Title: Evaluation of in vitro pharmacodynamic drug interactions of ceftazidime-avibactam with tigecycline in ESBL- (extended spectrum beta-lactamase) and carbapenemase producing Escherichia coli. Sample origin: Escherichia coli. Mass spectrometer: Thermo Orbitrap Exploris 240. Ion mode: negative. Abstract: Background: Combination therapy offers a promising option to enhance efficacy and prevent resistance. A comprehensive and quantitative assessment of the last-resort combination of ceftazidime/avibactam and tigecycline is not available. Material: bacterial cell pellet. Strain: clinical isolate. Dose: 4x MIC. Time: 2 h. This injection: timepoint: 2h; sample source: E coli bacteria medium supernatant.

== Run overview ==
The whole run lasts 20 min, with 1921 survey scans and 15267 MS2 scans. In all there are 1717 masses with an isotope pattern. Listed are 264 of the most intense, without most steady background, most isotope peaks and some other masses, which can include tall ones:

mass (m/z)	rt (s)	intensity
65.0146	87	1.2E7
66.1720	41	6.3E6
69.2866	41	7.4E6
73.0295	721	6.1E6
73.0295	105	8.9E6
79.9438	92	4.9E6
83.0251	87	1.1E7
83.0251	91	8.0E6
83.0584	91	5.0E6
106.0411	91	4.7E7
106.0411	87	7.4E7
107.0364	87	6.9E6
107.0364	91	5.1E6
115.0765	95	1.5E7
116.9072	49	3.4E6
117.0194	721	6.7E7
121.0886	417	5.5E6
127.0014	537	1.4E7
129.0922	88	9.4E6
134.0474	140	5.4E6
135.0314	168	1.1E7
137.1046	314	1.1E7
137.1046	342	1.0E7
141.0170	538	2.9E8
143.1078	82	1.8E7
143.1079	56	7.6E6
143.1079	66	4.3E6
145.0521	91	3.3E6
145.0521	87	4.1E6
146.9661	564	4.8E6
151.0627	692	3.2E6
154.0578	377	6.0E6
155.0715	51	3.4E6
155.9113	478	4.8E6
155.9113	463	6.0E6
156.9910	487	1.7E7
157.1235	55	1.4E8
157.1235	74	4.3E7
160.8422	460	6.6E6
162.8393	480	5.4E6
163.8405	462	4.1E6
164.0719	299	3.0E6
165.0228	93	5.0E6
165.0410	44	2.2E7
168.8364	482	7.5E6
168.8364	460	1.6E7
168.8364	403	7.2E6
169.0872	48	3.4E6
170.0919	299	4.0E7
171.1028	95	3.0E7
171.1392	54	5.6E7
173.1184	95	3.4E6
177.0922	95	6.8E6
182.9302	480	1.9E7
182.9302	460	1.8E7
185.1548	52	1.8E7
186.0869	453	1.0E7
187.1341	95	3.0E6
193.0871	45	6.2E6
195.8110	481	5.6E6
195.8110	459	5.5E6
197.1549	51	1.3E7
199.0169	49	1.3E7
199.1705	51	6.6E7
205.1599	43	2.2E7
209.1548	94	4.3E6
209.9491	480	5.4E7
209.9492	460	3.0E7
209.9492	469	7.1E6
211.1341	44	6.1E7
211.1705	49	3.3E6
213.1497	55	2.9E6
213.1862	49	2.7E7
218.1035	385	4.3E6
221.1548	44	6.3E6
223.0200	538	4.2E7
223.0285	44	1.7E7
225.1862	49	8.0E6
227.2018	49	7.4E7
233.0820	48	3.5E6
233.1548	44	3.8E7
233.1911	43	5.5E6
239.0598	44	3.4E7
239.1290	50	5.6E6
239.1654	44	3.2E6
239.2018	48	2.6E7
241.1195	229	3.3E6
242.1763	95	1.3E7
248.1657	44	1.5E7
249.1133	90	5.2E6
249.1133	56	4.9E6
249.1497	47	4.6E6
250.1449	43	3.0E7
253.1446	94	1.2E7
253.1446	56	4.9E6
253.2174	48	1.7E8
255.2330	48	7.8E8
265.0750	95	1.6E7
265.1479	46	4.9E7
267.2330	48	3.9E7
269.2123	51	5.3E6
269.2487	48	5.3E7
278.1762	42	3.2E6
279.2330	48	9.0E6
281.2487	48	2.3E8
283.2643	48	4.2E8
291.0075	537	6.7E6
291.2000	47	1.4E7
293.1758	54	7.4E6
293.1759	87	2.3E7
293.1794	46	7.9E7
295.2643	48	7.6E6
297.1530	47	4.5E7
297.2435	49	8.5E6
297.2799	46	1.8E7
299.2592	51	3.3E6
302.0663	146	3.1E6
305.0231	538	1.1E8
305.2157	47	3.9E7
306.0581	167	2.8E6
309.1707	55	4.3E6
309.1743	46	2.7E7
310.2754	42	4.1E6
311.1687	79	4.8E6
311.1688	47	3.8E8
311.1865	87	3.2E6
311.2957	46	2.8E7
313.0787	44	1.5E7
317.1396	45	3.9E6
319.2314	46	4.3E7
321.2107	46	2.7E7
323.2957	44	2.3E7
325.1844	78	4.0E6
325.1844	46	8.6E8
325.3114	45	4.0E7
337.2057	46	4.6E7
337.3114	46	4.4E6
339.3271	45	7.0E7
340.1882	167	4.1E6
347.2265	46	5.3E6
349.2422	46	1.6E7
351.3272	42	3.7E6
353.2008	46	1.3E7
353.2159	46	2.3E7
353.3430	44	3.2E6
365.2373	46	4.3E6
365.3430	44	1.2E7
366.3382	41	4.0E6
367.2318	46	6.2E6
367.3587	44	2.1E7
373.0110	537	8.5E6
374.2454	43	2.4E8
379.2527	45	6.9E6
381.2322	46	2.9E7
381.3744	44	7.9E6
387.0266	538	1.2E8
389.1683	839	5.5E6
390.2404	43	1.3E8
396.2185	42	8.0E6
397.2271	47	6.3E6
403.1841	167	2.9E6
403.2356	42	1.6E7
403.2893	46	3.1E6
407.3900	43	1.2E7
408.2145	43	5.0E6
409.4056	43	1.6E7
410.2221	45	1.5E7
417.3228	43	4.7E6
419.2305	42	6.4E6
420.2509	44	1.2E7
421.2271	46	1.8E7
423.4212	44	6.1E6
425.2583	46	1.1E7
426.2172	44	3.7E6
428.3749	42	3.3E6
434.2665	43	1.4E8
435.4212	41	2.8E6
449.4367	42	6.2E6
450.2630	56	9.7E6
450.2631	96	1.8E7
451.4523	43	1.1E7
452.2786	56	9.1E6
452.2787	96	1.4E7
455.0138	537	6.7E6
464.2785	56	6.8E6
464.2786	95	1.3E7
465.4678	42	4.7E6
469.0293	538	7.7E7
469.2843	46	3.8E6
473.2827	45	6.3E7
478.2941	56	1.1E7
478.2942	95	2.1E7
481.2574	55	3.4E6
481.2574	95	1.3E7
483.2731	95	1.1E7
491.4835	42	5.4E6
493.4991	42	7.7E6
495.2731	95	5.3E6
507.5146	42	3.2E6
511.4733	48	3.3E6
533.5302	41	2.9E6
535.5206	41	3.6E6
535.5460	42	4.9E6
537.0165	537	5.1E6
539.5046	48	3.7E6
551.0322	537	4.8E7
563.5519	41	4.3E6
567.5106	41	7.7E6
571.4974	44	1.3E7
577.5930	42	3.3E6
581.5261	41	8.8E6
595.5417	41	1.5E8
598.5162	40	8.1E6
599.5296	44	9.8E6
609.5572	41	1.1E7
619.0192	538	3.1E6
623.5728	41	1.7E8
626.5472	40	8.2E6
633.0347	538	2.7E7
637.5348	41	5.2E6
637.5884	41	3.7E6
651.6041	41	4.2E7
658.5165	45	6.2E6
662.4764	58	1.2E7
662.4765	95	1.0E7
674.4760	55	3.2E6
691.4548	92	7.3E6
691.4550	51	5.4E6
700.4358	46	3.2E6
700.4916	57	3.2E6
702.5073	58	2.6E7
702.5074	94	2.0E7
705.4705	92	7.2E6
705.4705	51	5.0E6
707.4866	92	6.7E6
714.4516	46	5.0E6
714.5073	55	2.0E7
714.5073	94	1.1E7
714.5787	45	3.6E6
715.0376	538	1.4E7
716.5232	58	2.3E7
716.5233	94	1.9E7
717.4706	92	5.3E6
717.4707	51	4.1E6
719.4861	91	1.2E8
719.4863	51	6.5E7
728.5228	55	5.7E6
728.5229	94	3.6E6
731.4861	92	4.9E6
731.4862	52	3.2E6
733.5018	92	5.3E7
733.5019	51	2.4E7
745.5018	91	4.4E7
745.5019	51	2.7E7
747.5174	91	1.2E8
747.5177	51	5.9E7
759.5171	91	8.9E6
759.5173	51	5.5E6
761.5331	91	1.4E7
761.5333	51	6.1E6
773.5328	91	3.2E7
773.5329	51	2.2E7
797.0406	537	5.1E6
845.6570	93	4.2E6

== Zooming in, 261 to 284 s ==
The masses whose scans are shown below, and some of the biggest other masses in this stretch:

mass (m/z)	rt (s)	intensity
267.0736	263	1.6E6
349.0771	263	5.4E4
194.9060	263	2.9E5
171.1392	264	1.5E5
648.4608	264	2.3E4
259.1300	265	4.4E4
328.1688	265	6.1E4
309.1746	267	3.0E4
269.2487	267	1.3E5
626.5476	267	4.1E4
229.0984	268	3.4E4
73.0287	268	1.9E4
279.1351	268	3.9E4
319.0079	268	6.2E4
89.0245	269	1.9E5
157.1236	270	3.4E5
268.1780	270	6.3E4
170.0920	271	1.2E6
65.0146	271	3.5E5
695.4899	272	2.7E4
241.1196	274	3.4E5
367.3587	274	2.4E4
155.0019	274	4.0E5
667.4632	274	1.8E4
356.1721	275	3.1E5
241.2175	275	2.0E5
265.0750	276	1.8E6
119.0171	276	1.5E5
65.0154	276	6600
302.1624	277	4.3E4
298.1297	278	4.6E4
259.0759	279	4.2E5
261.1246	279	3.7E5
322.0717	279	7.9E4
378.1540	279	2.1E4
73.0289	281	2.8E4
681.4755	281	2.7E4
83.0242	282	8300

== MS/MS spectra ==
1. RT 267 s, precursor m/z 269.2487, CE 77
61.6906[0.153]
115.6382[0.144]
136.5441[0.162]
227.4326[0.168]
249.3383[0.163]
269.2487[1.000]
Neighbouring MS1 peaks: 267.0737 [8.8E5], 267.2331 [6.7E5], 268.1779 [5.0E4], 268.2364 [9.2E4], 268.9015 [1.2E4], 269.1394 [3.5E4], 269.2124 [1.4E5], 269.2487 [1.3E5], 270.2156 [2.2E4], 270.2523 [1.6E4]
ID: Ion formula C17H33O2-; adduct and structure open. A better scan would help confirm this. The spectrum may be mixed.

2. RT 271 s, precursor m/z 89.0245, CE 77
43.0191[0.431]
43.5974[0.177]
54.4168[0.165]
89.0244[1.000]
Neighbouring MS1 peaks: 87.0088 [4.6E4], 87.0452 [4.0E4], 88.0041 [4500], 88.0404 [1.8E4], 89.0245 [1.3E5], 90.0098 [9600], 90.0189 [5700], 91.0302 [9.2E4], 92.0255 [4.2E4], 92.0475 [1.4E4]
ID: Ion formula C3H5O3-; adduct and structure open. A better scan would help confirm this.
Peak assignments:
  43.0191: C2H3O-
  89.0244: precursor

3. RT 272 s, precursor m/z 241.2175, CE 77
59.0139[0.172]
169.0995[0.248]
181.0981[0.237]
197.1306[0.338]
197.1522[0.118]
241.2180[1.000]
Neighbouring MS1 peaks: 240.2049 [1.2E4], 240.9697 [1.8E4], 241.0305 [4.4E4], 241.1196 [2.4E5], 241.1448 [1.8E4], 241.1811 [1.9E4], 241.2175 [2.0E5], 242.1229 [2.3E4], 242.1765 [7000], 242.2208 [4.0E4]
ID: Likely formula C15H30O2 ([M-H]-, ion C15H29O2-). The spectrum may be mixed.

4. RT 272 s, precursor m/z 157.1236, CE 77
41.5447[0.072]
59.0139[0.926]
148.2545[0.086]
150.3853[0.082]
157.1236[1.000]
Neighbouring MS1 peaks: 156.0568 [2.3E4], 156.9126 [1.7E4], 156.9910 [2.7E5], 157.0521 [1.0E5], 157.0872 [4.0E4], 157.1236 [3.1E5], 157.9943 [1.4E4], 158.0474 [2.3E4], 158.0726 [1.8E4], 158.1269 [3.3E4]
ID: Likely formula C9H18O2 ([M-H]-, ion C9H17O2-). A better scan would help confirm this. The spectrum may be mixed.
Chance of each structure for C9H18O2 [M-H]-:
  Heptyl acetate, CCCCCCCOC(C)=O: 26%
  not listed: 74%
Peak assignments:
  59.0139: C2H3O2-
  157.1236: precursor

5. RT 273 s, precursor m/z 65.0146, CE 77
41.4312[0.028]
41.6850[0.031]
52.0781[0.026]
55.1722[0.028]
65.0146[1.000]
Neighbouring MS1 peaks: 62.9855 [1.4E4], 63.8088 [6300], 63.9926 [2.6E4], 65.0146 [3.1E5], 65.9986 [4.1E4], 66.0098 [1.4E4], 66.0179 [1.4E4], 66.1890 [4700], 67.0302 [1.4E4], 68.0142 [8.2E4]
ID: Ion formula probably C3HN2-. A better scan would help confirm this.

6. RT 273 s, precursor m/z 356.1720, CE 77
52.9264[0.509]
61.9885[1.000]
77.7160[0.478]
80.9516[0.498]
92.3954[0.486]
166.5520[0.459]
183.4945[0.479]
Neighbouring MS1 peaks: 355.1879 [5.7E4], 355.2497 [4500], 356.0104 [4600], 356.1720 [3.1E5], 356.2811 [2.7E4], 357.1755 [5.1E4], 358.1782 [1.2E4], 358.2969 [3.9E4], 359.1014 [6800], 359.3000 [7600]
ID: Ion formula probably C17H26NO7-. A better scan would help confirm this. Some main peaks are unassigned, so the spectrum may be mixed.

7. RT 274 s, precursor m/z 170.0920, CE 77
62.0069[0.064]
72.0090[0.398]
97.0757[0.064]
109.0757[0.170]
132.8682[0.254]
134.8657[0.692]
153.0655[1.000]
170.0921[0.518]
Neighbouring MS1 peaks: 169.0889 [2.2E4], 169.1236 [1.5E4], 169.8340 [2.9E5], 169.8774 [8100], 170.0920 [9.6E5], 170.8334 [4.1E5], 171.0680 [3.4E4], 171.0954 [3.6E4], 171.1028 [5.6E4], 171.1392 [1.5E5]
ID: Precursor loses NH3 to 153.0655. No confident formula. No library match.

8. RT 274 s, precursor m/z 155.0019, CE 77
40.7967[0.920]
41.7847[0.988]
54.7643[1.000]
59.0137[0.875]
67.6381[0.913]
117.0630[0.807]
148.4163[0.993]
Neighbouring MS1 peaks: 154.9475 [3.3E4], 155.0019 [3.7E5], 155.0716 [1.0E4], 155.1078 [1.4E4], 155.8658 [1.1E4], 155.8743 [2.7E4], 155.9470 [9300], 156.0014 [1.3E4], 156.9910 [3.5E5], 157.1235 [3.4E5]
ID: Ion formula probably C3H7O5S-. A better scan would help confirm this. Some main peaks are unassigned, so the spectrum may be mixed.

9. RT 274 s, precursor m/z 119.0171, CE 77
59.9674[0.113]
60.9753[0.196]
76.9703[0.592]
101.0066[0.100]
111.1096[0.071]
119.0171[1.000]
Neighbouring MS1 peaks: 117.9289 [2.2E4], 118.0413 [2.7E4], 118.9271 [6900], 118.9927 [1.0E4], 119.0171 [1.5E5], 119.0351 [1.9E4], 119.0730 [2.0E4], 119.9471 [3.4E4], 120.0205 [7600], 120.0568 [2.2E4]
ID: Ion formula probably C4H7O2S-. Likely class: Sulfonyls.
Peak assignments:
  60.9753: CHOS-
  76.9703: CHO2S-
  101.0066: C4H5OS-
  119.0171: precursor

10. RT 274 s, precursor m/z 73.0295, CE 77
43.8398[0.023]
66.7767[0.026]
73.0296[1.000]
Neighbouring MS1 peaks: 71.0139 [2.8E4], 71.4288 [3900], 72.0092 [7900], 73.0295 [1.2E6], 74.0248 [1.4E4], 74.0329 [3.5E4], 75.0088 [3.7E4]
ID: Ion formula probably C3H5O2-. A better scan would help confirm this.

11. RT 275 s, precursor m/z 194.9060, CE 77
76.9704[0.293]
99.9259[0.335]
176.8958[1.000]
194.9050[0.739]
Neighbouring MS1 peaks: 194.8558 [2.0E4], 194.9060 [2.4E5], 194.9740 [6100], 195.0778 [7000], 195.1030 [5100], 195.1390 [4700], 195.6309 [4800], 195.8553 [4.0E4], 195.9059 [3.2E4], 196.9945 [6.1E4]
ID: Reads as inorganic or metal-containing ion.

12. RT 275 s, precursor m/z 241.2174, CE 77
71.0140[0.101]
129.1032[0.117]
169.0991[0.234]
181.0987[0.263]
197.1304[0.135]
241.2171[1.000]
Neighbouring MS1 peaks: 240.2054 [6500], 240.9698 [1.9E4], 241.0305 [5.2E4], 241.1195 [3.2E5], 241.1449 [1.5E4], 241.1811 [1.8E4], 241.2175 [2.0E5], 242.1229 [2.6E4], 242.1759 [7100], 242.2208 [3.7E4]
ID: Ion formula probably C15H29O2-. A better scan would help confirm this. The spectrum may be mixed.

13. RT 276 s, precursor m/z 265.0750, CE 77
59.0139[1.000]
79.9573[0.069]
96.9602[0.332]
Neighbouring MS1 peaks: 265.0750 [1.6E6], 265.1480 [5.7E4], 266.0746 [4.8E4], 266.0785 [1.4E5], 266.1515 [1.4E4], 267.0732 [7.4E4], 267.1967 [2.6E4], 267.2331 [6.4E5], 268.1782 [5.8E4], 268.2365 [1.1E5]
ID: Ion formula C10H17O6S-; adduct and structure open. A better scan would help confirm this.
Peak assignments:
  59.0139: C2H3O2-
  96.9602: HO4S-

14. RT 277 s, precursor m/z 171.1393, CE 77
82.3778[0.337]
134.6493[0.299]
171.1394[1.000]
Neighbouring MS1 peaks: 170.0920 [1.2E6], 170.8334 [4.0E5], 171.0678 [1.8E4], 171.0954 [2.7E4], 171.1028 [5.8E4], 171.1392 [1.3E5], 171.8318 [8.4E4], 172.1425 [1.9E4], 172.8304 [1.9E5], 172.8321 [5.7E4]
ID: Ion formula C10H19O2-; adduct and structure open. A better scan would help confirm this. The spectrum may be mixed.

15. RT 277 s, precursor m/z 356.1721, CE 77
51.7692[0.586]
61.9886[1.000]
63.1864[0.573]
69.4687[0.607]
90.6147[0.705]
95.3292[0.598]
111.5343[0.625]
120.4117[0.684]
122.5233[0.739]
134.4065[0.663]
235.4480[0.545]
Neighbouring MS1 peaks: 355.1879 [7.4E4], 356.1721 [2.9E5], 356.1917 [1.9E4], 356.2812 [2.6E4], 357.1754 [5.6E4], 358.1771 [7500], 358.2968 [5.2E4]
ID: Ion formula probably C17H26NO7-. A better scan would help confirm this. Some main peaks are unassigned, so the spectrum may be mixed.

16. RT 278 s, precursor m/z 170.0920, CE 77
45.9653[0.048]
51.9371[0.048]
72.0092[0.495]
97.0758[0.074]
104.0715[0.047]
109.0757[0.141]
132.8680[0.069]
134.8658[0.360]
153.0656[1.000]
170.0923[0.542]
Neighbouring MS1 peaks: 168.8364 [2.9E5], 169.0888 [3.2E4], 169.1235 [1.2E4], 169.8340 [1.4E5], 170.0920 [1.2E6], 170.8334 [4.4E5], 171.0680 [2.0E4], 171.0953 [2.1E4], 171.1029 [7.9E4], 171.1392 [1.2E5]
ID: Precursor loses NH3 to 153.0656. No confident formula. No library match.

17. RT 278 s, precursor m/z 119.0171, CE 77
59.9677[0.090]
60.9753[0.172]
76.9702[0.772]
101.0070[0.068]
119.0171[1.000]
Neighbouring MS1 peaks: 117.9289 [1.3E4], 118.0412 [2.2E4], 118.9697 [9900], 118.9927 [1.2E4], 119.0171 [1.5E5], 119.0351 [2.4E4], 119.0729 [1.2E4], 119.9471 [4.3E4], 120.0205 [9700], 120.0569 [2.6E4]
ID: Ion formula probably C4H7O2S-. Likely class: Sulfonyls.
Peak assignments:
  60.9753: CHOS-
  76.9702: CHO2S-
  101.0070: C4H5OS-
  119.0171: precursor

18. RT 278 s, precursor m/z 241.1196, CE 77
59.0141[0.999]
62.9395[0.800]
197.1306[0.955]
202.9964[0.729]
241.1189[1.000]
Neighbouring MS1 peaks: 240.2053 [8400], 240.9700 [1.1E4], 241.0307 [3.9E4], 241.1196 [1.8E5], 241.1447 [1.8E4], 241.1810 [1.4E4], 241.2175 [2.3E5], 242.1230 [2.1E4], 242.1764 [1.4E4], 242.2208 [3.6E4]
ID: Likely formula C11H18N2O4 ([M-H]-, ion C11H17N2O4-). The spectrum may be mixed.
Chance of each structure for C11H18N2O4 [M-H]-:
  Pyroglutamylleucine, CC(C)CC(NC(=O)C1CCC(=O)N1)C(=O)O: 15%
  not listed: 85%
Peak assignments:
  59.0141: C2H3O2-
  197.1306: C10H17N2O2-
  241.1189: precursor

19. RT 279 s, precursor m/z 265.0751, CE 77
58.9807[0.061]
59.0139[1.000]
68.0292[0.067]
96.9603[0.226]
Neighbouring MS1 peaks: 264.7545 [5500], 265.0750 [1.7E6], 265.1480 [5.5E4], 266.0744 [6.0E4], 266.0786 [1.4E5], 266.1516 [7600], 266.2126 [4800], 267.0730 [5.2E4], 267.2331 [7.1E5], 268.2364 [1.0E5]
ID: Likely formula C10H18O6S ([M-H]-, ion C10H17O6S-).
Peak assignments:
  59.0139: C2H3O2-
  96.9603: HO4S-

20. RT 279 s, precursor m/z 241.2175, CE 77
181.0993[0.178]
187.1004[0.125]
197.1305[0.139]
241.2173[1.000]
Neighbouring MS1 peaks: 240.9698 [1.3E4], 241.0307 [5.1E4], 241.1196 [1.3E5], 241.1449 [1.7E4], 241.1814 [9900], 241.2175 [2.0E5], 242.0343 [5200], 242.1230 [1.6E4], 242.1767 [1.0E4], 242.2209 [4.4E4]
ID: Ion formula probably C15H29O2-. The spectrum may be mixed.

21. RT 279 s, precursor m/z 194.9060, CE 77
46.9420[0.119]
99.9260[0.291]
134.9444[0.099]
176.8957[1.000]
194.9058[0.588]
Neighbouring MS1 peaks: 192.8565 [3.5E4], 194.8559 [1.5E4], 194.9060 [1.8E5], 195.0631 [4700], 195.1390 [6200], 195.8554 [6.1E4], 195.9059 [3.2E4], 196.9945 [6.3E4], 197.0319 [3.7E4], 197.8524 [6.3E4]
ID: Reads as inorganic or metal-containing ion.

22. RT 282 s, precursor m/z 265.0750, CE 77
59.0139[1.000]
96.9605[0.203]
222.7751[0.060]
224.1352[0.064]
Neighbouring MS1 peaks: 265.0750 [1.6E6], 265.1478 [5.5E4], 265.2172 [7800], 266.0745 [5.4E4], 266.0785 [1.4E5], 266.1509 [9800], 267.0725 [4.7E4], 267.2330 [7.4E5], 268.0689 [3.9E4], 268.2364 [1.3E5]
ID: Likely formula C10H18O6S ([M-H]-, ion C10H17O6S-).
Peak assignments:
  59.0139: C2H3O2-
  96.9605: HO4S-

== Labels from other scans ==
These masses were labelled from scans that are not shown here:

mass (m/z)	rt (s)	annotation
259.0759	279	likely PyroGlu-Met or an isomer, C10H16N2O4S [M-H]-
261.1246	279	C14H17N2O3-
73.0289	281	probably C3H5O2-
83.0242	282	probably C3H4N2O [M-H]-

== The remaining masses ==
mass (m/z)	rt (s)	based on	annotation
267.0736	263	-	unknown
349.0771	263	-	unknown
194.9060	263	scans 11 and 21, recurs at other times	probably an inorganic or metal-containing ion (perhaps background, or a peak's tail)
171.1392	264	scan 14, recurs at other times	probably C10H19O2- (the spectrum may be mixed) (perhaps background, or a peak's tail)
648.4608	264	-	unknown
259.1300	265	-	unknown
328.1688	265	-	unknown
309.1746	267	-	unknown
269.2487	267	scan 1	probably C17H33O2- (the spectrum may be mixed)
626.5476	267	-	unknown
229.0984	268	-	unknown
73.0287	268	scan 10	tentatively C3H5O2-
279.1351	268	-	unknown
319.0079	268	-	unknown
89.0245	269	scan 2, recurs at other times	probably C3H5O3- (perhaps background, or a peak's tail)
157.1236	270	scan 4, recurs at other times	probably C9H18O2 [M-H]- (the spectrum may be mixed) (perhaps background, or a peak's tail)
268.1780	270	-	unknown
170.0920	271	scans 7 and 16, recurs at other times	unknown (perhaps background, or a peak's tail)
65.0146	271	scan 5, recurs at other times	tentatively C3HN2- (perhaps background, or a peak's tail)
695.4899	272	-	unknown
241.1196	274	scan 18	probably C11H18N2O4 [M-H]- (the spectrum may be mixed)
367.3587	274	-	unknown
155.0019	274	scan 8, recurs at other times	tentatively C3H7O5S- (the spectrum may be mixed) (perhaps background, or a peak's tail)
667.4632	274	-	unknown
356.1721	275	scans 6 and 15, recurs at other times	tentatively C17H26NO7- (the spectrum may be mixed) (perhaps background, or a peak's tail)
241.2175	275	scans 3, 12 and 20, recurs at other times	probably C15H30O2 [M-H]- (the spectrum may be mixed) (perhaps background, or a peak's tail)
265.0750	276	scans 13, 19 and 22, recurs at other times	probably C10H18O6S [M-H]- (perhaps background, or a peak's tail)
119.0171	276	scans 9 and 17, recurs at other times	tentatively C4H7O2S- (perhaps background, or a peak's tail)
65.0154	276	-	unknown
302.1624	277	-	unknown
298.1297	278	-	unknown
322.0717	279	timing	probably [M+NO3]- of the molecule that gives 259.0759 (likely PyroGlu-Met or an isomer)
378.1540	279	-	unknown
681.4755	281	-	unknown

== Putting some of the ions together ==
- At 279 s, 2 masses probably come from one molecule, likely PyroGlu-Met or an isomer (C10H16N2O4S): 259.0759 [M-H]- and 322.0717 [M+NO3]-.